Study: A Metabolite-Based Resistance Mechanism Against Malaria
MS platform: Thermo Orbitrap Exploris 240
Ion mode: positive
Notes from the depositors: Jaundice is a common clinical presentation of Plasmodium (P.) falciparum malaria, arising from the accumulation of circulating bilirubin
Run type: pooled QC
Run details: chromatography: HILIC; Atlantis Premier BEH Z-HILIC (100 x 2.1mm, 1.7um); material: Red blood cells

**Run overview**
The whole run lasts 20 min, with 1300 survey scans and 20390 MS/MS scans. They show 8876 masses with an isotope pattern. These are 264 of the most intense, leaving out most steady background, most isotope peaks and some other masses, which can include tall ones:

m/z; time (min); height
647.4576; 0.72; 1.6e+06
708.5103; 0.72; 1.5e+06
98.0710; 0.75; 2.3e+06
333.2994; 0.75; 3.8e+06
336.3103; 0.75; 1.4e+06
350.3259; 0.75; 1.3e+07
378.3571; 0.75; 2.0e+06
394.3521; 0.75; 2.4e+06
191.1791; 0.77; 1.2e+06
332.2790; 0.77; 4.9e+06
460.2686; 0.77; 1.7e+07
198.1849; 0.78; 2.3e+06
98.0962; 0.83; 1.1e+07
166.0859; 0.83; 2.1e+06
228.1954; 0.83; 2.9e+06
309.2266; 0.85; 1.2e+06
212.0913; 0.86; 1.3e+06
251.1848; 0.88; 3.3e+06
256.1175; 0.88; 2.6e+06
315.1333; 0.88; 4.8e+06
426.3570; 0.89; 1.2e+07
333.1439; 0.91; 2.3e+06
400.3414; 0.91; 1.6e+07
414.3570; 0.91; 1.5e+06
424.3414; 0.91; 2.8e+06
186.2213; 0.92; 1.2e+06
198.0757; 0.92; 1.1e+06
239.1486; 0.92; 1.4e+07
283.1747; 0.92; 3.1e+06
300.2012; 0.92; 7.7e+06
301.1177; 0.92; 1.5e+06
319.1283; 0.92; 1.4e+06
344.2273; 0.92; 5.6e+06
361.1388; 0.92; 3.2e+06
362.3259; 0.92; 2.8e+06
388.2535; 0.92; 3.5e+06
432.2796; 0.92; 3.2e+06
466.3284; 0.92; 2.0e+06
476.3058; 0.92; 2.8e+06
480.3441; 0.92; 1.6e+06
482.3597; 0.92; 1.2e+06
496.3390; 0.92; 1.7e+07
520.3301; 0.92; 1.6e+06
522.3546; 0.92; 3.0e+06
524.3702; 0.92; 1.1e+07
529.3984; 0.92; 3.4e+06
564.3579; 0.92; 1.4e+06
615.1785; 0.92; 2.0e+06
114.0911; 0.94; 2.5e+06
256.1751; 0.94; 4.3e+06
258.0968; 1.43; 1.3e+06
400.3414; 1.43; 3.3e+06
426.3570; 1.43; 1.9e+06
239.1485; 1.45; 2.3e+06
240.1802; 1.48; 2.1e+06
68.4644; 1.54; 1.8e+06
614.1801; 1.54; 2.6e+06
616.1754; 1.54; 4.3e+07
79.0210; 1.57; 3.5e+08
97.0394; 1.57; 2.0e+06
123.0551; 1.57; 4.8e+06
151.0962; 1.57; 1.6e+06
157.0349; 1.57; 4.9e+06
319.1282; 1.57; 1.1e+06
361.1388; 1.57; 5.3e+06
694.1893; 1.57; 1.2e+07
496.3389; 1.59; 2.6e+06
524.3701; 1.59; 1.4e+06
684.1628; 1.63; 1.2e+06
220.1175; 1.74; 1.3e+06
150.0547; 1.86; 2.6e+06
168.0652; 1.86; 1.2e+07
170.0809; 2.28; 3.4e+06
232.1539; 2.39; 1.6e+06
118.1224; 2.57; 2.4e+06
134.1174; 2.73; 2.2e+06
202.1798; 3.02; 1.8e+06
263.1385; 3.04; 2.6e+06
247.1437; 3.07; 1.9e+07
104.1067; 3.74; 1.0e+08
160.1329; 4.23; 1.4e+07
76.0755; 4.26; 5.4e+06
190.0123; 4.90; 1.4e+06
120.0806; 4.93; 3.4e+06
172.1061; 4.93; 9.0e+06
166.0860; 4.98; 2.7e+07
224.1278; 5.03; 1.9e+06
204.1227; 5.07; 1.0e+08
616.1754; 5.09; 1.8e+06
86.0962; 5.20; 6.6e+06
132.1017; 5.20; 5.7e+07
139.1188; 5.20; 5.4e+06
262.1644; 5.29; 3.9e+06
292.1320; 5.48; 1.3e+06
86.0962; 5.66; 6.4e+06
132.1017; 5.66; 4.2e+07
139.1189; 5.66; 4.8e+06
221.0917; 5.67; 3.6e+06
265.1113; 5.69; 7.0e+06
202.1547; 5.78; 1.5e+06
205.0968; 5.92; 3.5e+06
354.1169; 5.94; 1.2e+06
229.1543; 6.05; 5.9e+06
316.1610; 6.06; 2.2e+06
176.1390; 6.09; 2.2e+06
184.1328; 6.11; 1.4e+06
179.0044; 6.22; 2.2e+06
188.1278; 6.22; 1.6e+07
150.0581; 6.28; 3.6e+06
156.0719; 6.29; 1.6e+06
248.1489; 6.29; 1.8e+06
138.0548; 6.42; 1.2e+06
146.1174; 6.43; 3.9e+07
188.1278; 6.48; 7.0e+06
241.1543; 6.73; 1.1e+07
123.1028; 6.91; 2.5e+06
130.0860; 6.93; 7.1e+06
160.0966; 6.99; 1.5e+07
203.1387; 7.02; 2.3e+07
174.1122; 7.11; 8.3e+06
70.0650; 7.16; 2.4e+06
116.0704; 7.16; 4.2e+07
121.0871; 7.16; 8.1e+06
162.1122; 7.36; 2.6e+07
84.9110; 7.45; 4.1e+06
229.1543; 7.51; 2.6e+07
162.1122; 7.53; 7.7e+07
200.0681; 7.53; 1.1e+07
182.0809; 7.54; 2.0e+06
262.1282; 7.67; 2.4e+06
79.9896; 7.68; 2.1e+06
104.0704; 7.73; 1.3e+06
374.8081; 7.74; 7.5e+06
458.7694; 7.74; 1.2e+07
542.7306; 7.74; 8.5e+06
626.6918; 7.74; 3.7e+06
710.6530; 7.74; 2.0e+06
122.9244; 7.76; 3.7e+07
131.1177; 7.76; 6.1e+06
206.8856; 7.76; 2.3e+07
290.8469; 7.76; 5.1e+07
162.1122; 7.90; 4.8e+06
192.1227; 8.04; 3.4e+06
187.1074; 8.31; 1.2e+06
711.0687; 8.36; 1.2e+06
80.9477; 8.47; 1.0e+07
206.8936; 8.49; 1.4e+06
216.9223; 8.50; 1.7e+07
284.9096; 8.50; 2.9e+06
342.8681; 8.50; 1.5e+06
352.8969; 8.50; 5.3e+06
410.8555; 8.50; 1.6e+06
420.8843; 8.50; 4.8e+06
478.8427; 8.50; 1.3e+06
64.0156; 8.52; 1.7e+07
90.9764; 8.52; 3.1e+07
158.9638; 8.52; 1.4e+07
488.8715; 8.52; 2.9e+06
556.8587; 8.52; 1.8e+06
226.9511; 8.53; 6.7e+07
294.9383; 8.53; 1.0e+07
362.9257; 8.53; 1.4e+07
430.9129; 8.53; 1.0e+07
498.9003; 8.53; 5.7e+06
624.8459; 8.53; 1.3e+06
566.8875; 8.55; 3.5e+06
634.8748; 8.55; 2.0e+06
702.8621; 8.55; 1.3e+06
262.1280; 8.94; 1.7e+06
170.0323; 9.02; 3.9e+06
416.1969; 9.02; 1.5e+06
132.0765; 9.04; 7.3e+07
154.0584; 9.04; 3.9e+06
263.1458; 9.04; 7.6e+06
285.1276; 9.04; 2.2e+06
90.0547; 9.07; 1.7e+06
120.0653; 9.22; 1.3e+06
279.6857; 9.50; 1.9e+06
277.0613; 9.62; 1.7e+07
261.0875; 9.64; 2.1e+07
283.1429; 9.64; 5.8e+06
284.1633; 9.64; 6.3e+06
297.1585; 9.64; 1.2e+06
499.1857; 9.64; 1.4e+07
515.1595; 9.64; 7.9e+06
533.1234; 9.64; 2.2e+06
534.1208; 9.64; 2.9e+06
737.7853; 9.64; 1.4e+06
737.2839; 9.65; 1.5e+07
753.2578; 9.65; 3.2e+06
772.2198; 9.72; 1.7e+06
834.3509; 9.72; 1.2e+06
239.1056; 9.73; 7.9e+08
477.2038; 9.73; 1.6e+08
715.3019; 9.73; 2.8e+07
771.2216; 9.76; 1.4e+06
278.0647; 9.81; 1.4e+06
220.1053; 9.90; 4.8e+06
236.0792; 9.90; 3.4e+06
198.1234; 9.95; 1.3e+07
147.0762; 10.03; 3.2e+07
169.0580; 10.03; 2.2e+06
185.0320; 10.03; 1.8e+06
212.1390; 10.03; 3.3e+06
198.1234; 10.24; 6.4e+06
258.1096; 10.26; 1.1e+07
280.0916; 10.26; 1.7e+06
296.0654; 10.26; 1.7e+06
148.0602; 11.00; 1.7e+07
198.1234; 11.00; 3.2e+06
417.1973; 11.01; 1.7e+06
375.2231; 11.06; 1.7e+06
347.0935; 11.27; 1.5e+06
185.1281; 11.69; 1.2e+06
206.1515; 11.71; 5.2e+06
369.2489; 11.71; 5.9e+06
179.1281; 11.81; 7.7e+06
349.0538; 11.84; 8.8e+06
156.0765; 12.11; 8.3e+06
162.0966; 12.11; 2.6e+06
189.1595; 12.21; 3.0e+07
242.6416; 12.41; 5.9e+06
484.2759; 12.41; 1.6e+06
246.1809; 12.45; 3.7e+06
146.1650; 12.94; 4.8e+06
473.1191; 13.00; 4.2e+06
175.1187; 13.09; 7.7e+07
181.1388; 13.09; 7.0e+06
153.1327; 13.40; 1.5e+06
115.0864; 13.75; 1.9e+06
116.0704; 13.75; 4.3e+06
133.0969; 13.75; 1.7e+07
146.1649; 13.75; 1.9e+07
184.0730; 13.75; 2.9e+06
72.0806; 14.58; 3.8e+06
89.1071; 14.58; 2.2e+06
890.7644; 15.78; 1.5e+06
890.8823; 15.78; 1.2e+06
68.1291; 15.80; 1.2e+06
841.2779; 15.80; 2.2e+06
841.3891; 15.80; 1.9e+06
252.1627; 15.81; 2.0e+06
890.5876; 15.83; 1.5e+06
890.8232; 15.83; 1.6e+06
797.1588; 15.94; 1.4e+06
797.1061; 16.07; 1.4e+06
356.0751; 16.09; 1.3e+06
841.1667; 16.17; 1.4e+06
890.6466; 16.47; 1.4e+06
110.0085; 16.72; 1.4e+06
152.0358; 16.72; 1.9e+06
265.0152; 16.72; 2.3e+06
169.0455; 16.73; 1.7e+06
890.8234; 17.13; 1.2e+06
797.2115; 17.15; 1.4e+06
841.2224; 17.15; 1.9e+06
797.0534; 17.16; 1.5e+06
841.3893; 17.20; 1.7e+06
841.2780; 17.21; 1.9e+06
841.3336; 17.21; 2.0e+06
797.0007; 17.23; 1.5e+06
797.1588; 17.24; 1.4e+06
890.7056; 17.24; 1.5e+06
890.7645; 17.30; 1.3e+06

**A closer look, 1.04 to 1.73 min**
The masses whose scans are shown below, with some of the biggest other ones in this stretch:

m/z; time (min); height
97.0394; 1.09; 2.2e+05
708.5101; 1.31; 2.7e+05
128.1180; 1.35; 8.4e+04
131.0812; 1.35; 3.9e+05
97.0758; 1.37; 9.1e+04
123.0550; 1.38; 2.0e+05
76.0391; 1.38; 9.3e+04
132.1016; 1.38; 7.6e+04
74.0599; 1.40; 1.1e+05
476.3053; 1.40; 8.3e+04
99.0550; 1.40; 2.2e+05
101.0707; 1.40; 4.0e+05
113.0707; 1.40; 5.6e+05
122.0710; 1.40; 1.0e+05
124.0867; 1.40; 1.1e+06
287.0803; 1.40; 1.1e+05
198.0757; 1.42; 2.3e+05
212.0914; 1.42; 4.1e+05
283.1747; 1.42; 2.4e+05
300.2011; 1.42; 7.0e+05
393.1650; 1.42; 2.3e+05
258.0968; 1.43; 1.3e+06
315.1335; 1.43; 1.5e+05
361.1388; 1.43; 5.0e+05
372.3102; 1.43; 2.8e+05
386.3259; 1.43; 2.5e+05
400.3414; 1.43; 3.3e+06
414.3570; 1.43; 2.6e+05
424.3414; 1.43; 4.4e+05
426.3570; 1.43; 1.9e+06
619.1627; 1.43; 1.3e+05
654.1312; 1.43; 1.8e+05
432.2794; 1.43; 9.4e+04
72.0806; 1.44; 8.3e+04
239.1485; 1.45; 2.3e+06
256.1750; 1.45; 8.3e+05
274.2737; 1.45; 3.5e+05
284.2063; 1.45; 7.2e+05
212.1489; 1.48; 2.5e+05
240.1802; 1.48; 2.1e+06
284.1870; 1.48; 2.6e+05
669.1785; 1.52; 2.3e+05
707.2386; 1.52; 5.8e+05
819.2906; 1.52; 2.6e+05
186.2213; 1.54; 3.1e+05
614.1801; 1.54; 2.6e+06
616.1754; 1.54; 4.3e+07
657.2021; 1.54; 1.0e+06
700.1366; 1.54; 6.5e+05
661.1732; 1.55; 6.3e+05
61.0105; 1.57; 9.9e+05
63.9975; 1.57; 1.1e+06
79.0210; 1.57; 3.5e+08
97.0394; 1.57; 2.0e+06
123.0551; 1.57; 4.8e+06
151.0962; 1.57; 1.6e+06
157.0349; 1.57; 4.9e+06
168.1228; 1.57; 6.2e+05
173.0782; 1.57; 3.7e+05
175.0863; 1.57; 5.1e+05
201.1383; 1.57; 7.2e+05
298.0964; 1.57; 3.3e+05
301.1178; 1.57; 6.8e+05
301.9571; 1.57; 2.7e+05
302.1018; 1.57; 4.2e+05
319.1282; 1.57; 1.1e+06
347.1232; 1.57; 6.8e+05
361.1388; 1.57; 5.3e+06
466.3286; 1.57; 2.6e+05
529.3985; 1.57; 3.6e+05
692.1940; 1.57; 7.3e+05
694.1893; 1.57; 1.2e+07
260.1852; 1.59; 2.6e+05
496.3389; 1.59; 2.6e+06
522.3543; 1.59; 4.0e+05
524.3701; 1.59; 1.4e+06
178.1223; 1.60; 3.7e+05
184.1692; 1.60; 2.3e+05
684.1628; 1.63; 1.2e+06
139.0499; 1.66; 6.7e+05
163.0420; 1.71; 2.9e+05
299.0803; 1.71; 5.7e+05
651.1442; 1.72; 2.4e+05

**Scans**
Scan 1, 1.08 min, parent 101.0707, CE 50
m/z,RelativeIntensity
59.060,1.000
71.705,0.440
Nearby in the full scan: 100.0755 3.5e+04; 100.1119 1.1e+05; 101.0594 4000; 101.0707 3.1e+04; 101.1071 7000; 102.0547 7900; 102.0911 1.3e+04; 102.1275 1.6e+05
Likely formula C4H8N2O ([M+H]+, ion C4H9N2O+). A better scan would help confirm this. (p = 0.92).
Peaks: 59.060 C2H7N2+ (loss of C2H2O)

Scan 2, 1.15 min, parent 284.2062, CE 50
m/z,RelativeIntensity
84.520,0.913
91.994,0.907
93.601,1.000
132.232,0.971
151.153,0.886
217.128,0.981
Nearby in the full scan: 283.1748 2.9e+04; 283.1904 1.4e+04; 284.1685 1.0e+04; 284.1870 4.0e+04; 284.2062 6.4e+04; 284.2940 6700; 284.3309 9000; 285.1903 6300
Tentative composition C12H30NO6+. A better scan would help confirm this. Much of the strong signal is not assigned to this ion. The spectrum may be mixed.

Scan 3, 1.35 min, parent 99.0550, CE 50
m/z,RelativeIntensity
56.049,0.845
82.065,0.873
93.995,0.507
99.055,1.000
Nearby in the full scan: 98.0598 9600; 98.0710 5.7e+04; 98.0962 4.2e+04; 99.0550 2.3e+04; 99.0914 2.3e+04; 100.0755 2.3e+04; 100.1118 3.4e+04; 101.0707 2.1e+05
Ion formula C4H7N2O+; adduct and structure open. A better scan would help confirm this.

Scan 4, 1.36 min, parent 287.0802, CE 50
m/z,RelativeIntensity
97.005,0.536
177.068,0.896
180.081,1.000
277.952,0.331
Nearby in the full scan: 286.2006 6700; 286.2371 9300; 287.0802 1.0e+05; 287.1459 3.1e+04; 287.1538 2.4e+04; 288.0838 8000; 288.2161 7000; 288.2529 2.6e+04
Tentative composition C9H21O6P2+. A better scan would help confirm this. (p = 0.81).
Peaks: 97.005 CH6O3P+ | 177.068 C7H14O3P+

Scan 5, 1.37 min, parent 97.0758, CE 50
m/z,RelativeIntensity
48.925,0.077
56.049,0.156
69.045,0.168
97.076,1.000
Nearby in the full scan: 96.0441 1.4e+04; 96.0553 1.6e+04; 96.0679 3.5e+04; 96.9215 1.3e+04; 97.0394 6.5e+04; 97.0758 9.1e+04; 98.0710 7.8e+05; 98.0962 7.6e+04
Ion formula C5H9N2+; adduct and structure open. (p = 0.99).
Peaks: 56.049 C3H6N+ (loss of C2H3N) | 69.045 C3H5N2+ (loss of C2H4) | 97.076 C5H9N2+ precursor

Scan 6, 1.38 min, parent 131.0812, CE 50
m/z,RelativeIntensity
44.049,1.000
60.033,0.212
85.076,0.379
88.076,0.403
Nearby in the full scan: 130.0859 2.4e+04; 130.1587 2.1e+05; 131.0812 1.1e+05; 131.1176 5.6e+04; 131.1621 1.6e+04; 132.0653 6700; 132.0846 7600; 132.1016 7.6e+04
Tentative composition C5H11N2O2+. (p = 0.90).
Peaks: 44.049 C2H6N+ (loss of C3H5NO2) | 85.076 C4H9N2+ (loss of CH2O2) | 88.076 C4H10NO+ (loss of HNCO)

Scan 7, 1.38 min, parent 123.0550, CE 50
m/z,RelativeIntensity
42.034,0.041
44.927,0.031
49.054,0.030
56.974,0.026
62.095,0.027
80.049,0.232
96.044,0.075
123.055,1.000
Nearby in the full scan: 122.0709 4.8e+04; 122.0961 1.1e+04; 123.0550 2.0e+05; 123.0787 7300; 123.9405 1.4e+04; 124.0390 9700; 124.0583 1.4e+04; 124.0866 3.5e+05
Tentatively Nicotinamide, NC(=O)c1cccnc1 (C6H6N2O, [M+H]+). (p = 0.61).
Peaks: 42.034 C2H4N+ (loss of C4H3NO) | 80.049 C5H6N+ (loss of HNCO) | 96.044 C5H6NO+ (loss of HCN) | 123.055 C6H7N2O+ precursor
Candidates for C6H6N2O [M+H]+, with the chance of each: Nicotinamide, NC(=O)c1cccnc1 (61%) | Isonicotinamide, NC(=O)c1ccncc1 (32%) | not listed (7%)

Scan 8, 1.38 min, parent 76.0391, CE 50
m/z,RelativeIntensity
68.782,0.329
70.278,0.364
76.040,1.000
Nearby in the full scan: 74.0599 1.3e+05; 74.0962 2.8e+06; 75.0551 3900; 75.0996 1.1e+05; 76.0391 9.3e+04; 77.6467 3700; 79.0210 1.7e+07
Tentative composition C2H6NO2+. A better scan would help confirm this.

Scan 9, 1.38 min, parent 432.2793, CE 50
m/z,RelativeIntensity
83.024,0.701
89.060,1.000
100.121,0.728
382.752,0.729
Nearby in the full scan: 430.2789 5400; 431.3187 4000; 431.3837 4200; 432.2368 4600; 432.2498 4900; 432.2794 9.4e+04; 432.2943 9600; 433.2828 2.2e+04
Tentative composition C18H42NO10+. A better scan would help confirm this. Much of the strong signal is not assigned to this ion.

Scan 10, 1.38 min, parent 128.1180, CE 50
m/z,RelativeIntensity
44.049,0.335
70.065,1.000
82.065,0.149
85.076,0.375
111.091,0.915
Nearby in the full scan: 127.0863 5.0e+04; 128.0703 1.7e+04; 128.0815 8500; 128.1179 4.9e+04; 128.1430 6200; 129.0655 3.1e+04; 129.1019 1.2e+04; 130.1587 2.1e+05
Ion formula C6H14N3+; adduct and structure open. (p = 1.00).
Peaks: 44.049 C2H6N+ (loss of C4H8N2) | 70.065 C4H8N+ (loss of C2H6N2) | 82.065 C5H8N+ (loss of CH6N2) | 85.076 C4H9N2+ (loss of C2H5N) | 111.091 C6H11N2+ (loss of NH3)

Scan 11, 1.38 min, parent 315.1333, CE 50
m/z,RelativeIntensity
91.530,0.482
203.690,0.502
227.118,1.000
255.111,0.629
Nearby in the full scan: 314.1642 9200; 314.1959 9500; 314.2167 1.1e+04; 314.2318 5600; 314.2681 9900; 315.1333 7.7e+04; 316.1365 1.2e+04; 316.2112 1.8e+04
Tentative composition C17H19N2O4+.

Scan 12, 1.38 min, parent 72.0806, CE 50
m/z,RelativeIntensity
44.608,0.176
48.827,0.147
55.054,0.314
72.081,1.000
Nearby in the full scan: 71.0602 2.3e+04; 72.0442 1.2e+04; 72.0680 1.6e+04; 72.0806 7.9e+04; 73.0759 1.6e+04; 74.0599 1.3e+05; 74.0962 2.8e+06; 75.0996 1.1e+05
Ion formula C4H10N+; adduct and structure open. A better scan would help confirm this.

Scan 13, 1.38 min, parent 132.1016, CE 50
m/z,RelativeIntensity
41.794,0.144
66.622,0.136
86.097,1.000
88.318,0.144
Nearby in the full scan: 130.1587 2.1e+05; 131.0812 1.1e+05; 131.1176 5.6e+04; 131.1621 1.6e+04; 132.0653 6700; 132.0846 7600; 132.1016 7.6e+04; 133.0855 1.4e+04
Likely formula C6H13NO2 ([M+H]+, ion C6H14NO2+). (p = 0.80). Likely class: Carboxylic acids and derivatives. A better scan would help confirm this.
Peaks: 86.097 C5H12N+ (loss of CH2O2)
Candidates for C6H13NO2 [M+H]+, with the chance of each: Isoleucine, CCC(C)C(N)C(=O)O (33%) | Leucine, CC(C)CC(N)C(=O)O (5%) | not listed (62%)

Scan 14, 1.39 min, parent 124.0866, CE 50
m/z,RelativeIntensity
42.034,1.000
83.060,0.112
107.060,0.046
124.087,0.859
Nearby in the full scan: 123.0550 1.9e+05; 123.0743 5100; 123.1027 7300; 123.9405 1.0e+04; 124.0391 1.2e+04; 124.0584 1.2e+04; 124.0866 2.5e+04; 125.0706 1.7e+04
Likely formula C6H9N3 ([M+H]+, ion C6H10N3+). (p = 0.99).
Peaks: 42.034 C2H4N+ (loss of C4H6N2) | 83.060 C4H7N2+ (loss of C2H3N) | 107.060 C6H7N2+ (loss of NH3) | 124.087 C6H10N3+ precursor
Candidates for C6H9N3 [M+H]+, with the chance of each: 2,4,6-trimethyl-1,3,5-triazine, Cc1nc(C)nc(C)n1 (6%) | 3,3'-Iminobispropanenitrile, N#CCCNCCC#N (6%) | 2,5-dimethylpyrimidin-4-amine, Cc1ncc(C)c(N)n1 (3%) | not listed (85%)

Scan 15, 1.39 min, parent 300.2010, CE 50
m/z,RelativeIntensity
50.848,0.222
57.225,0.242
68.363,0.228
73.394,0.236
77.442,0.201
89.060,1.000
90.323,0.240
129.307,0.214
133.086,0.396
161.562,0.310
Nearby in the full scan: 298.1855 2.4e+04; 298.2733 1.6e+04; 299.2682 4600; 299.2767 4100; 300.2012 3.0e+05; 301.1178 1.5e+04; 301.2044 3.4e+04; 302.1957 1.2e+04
[M+NH4]+ of C12H26O7: Hexaethylene glycol, OCCOCCOCCOCCOCCOCCO. Much of the strong signal is not assigned to this ion.

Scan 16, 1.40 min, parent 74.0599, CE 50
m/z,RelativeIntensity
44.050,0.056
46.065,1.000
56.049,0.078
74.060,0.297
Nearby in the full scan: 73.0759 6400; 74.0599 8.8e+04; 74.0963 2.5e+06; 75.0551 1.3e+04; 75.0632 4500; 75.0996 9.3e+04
Likely formula C3H7NO ([M+H]+, ion C3H8NO+). (p = 0.99) The spectrum may be mixed.
Peaks: 44.050 C2H6N+ (loss of CH2O) | 46.065 C2H8N+ (loss of CO) | 56.049 C3H6N+ (loss of H2O) | 74.060 C3H8NO+ precursor
Candidates for C3H7NO [M+H]+, with the chance of each: Dimethylformamide, CN(C)C=O (41%) | N-Methylacetamide, CNC(C)=O (3%) | not listed (56%)

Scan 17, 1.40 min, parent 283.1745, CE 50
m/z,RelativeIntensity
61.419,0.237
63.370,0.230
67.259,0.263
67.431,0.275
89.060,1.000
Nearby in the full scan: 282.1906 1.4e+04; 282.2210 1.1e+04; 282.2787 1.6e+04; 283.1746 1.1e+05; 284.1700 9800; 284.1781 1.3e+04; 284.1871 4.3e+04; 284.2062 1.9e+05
Ion formula C12H27O7+; adduct and structure open. A better scan would help confirm this. Much of the strong signal is not assigned to this ion.

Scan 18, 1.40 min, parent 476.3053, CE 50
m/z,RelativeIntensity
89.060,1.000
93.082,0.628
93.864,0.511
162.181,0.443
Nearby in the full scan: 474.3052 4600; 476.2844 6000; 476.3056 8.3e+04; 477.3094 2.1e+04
Ion formula C20H46NO11+; adduct and structure open. A better scan would help confirm this. Much of the strong signal is not assigned to this ion.

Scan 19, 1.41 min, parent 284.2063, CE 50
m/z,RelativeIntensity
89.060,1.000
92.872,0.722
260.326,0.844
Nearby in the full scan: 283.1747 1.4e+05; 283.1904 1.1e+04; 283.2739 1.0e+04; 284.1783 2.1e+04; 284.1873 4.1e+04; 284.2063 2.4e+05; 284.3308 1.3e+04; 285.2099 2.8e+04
Ion formula C12H30NO6+; adduct and structure open. A better scan would help confirm this.

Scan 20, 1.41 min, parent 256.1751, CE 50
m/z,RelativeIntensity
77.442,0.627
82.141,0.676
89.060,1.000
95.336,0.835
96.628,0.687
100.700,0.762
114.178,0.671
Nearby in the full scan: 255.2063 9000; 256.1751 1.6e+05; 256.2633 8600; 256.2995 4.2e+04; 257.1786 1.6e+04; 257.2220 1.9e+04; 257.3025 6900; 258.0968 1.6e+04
Ion formula C10H26NO6+; adduct and structure open. This ion alone may not settle the call. Much of the strong signal is not assigned to this ion.

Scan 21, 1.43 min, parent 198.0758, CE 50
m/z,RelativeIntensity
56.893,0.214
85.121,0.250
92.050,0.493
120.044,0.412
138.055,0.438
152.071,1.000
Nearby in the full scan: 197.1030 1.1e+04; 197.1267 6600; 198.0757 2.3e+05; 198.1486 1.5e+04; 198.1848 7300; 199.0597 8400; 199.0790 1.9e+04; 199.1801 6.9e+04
Likely formula C9H11NO4 ([M+H]+, ion C9H12NO4+). (p = 0.94).
Peaks: 92.050 C6H6N+ | 120.044 C7H6NO+ (loss of C2H6O3) | 138.055 C7H8NO2+ (loss of C2H4O2) | 152.071 C8H10NO2+ (loss of CH2O2)

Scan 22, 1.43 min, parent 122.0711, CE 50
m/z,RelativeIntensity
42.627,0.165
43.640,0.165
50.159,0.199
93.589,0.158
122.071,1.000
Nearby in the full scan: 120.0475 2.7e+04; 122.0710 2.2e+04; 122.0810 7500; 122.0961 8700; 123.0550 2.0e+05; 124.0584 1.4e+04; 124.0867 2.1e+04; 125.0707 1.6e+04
Ion formula C6H8N3+; adduct and structure open. A better scan would help confirm this.

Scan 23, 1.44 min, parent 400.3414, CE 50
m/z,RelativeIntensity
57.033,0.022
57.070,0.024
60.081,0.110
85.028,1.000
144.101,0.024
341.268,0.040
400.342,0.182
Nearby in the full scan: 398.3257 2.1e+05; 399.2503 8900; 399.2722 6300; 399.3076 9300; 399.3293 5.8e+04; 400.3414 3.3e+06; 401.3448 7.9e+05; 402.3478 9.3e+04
Ion formula C23H46NO4+; adduct and structure open. (p = 1.00).
Peaks: 60.081 C3H10N+ | 85.028 C4H5O2+ | 341.268 C20H37O4+ (loss of C3H9N) | 400.342 C23H46NO4+ precursor

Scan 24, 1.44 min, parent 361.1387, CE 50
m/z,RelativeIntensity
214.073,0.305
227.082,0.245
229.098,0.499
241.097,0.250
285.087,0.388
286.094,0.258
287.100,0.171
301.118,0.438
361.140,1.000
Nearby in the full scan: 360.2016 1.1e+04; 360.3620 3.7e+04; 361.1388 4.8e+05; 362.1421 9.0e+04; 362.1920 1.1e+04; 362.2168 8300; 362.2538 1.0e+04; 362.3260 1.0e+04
Ion formula C18H21N2O6+; adduct and structure open. (p = 0.96).
Peaks: 214.073 C12H10N2O2+• | 227.082 C13H11N2O2+ | 229.098 C13H13N2O2+ | 241.097 C14H13N2O2+ | 285.087 C15H13N2O4+ (loss of C3H8O2) | 286.094 C15H14N2O4+• | 301.118 C16H17N2O4+ (loss of C2H4O2) | 361.140 C18H21N2O6+ precursor

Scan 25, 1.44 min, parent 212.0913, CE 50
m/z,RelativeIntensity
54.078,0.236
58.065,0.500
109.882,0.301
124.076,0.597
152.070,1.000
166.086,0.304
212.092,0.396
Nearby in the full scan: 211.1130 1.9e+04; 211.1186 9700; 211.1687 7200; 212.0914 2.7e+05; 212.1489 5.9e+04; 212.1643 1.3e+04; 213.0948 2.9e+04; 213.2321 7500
Ion formula C10H14NO4+; adduct and structure open. (p = 1.00).
Peaks: 58.065 C3H8N+ | 124.076 C7H10NO+ (loss of C3H4O3) | 152.070 C8H10NO2+ (loss of C2H4O2) | 166.086 C9H12NO2+ (loss of CH2O2) | 212.092 C10H14NO4+ precursor

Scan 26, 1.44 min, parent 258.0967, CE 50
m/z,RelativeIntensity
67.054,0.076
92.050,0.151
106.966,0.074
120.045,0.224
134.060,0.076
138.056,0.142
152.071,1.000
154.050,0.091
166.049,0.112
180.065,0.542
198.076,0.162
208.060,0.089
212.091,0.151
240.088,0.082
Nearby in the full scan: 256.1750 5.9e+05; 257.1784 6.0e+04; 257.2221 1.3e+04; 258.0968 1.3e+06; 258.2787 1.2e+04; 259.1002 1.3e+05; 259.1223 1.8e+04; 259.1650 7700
Likely formula C11H15NO6 ([M+H]+, ion C11H16NO6+). (p = 0.98).
Peaks: 67.054 C5H7+ | 92.050 C6H6N+ | 120.045 C7H6NO+ | 134.060 C8H8NO+ | 138.056 C7H8NO2+ | 152.071 C8H10NO2+ | 154.050 C7H8NO3+ | 166.049 C8H8NO3+ (loss of C3H8O3) | 180.065 C9H10NO3+ (loss of C2H6O3) | 198.076 C9H12NO4+ (loss of C2H4O2) | 208.060 C10H10NO4+ | 212.091 C10H14NO4+ (loss of CH2O2)
Candidates for C11H15NO6 [M+H]+, with the chance of each: COC(=O)CCC(C#N)(CCC(=O)O)C(=O)OC (in silico) (9%) | COC(=O)C(CC(=O)O)C1N=CCCC1C(=O)O (5%) | COC(=O)C1C(C(=O)O)C2CCC1N2C(=O)OC (3%) | not listed (83%)

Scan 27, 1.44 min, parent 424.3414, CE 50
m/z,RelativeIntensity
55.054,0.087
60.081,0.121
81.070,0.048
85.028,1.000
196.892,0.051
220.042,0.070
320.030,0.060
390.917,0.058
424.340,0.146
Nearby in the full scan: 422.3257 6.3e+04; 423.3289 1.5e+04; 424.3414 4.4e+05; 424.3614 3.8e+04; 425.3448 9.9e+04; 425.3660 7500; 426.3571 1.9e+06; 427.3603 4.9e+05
Ion formula C25H46NO4+; adduct and structure open. (p = 1.00). Likely class: Fatty Acyls.
Peaks: 55.054 C4H7+ | 60.081 C3H10N+ | 81.070 C6H9+ | 85.028 C4H5O2+ | 424.340 C25H46NO4+ precursor

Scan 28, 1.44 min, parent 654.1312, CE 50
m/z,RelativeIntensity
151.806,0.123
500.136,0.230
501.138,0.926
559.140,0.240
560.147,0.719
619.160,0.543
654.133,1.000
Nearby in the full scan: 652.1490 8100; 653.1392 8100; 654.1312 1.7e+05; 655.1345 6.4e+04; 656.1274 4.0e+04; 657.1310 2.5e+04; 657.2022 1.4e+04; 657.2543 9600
Formula only (level 4): ion C29H23ClF2N7O7+; adduct uncertain.
Peaks: 501.138 C27H19F2N4O4+ | 559.140 C27H19F2N7O5+• | 560.147 C27H20F2N7O5+ (loss of C2H3ClO2) | 619.160 C29H23F2N7O7+• | 654.133 C29H23ClF2N7O7+ precursor

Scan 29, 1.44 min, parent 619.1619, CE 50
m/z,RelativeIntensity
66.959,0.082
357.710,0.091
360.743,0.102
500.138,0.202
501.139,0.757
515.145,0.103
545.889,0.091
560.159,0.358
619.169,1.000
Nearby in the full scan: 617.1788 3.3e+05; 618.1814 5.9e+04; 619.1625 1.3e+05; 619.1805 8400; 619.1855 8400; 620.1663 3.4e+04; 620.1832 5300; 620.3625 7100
Ranked ion formulas (unconfirmed): C32H26F3N4O4S+ 0.14.

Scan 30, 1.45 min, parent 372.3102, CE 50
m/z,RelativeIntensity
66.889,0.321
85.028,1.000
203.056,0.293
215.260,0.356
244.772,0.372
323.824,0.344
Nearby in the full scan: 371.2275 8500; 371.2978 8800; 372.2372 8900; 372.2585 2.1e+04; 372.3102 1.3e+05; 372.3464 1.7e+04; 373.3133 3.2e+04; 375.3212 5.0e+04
Tentative composition C21H42NO4+.

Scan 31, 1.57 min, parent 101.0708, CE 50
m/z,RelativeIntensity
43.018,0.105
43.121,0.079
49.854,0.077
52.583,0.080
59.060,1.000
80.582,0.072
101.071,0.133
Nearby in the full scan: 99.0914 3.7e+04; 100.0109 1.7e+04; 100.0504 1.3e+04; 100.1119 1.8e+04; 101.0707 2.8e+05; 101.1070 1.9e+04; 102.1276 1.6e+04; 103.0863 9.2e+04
Likely formula C4H8N2O ([M+H]+, ion C4H9N2O+). (p = 0.97).
Peaks: 43.018 C2H3O+ (loss of C2H6N2) | 59.060 C2H7N2+ (loss of C2H2O) | 101.071 C4H9N2O+ precursor

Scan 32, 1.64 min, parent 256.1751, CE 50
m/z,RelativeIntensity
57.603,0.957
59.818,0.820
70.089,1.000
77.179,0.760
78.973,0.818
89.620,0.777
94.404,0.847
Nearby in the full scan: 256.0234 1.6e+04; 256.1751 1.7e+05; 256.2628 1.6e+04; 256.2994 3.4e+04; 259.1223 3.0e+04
Tentative composition C10H26NO6+. A better scan would help confirm this. Much of the strong signal is not assigned to this ion.

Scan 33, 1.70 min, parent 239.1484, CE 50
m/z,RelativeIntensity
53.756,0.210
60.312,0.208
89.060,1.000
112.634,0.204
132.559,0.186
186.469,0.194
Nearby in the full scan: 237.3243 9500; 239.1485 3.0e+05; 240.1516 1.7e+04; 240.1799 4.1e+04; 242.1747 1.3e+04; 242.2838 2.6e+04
Ion formula C10H23O6+; adduct and structure open. A better scan would help confirm this. Much of the strong signal is not assigned to this ion.

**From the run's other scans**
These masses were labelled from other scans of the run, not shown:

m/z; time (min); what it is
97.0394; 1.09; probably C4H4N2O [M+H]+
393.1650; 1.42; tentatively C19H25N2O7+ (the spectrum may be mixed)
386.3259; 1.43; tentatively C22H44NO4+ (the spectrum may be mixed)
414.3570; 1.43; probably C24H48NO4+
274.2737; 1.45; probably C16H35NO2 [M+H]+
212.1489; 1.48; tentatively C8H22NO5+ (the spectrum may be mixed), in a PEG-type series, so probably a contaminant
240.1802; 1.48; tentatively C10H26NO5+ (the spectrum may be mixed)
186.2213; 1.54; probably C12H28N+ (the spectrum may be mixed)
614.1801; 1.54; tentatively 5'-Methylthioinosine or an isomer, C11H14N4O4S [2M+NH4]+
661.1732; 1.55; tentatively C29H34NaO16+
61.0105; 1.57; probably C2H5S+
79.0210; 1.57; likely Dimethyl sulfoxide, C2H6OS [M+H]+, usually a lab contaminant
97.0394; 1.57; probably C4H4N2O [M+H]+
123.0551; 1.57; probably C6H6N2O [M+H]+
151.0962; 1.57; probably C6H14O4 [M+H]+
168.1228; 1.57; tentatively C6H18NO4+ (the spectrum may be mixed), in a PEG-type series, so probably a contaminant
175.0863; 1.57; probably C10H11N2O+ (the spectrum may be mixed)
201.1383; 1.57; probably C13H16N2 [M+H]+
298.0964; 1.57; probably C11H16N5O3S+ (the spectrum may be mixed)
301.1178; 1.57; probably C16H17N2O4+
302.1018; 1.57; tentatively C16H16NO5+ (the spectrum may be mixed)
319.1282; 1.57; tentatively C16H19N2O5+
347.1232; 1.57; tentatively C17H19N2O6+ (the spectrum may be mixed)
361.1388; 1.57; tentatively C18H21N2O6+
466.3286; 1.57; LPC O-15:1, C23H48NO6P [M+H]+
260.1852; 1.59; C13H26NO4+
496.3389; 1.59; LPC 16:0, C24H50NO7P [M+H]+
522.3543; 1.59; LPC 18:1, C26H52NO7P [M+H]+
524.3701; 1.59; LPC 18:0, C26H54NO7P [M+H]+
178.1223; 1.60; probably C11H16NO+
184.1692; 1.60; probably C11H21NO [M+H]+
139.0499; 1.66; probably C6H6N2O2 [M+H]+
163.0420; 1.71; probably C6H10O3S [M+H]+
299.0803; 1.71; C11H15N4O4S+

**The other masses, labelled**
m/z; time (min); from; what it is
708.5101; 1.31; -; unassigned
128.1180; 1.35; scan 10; C6H14N3+
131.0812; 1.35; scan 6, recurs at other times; tentatively C5H11N2O2+ (perhaps background, or a peak's tail)
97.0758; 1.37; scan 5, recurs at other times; C5H9N2+ (perhaps background, or a peak's tail)
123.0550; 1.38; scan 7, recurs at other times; tentatively Nicotinamide, C6H6N2O [M+H]+ (perhaps background, or a peak's tail)
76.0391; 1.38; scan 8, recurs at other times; tentatively C2H6NO2+ (perhaps background, or a peak's tail)
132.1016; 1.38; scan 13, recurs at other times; probably C6H13NO2 [M+H]+ (perhaps background, or a peak's tail)
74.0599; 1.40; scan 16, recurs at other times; probably C3H7NO [M+H]+ (the spectrum may be mixed) (perhaps background, or a peak's tail)
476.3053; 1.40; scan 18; probably C20H46NO11+ (the spectrum may be mixed)
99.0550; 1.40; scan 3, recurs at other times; probably C4H7N2O+ (perhaps background, or a peak's tail)
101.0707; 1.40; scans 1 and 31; probably C4H8N2O [M+H]+
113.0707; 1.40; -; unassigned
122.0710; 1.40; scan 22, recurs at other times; probably C6H8N3+ (perhaps background, or a peak's tail)
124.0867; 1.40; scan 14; probably C6H9N3 [M+H]+
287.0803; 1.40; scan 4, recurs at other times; tentatively C9H21O6P2+ (perhaps background, or a peak's tail)
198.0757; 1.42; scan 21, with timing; C9H12NO4+, probably an in-source fragment of the molecule that gives 258.0968 (C11H15NO6)
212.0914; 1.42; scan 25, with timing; C10H14NO4+, probably an in-source fragment of the molecule that gives 258.0968 (C11H15NO6)
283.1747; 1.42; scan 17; probably C12H27O7+ (the spectrum may be mixed)
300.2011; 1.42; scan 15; likely Hexaethylene glycol, C12H26O7 [M+NH4]+ (the spectrum may be mixed), usually a lab contaminant
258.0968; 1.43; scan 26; probably C11H15NO6 [M+H]+
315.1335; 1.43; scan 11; tentatively C17H19N2O4+
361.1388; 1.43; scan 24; C18H21N2O6+
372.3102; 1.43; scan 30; tentatively C21H42NO4+
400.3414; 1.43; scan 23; C23H46NO4+
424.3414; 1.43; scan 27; C25H46NO4+
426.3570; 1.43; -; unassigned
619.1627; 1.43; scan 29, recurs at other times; unassigned (perhaps background, or a peak's tail)
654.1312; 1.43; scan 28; C29H23ClF2N7O7+
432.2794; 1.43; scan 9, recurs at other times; tentatively C18H42NO10+ (the spectrum may be mixed) (perhaps background, or a peak's tail)
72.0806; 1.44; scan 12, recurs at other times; probably C4H10N+ (perhaps background, or a peak's tail)
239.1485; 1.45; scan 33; probably C10H23O6+ (the spectrum may be mixed)
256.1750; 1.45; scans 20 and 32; probably C10H26NO6+ (the spectrum may be mixed), in a PEG-type series, so probably a contaminant
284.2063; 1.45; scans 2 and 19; tentatively C12H30NO6+ (the spectrum may be mixed)
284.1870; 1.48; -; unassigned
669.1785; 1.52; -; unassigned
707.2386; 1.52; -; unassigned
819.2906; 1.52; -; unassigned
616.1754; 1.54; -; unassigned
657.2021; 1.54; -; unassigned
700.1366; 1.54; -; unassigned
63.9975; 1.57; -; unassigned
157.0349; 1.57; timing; probably [2M+H]+ of the molecule that gives 79.0210 (likely Dimethyl sulfoxide), usually a lab contaminant
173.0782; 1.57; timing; probably [M+Na]+ of the molecule that gives 151.0962 (C6H14O4)
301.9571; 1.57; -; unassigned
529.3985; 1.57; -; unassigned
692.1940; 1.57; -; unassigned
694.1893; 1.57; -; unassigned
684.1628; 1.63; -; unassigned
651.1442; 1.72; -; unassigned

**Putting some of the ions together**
- At 1.43 min, 3 masses probably come from one molecule, C11H15NO6: 258.0968 [M+H]+, 198.0757 fragment and 212.0914 fragment.
- At 1.57 min, 2 masses probably come from one molecule, likely Dimethyl sulfoxide (C2H6OS), usually a lab contaminant: 79.0210 [M+H]+ and 157.0349 [2M+H]+.
- At 1.57 min, 2 masses probably come from one molecule, C6H14O4: 151.0962 [M+H]+ and 173.0782 [M+Na]+.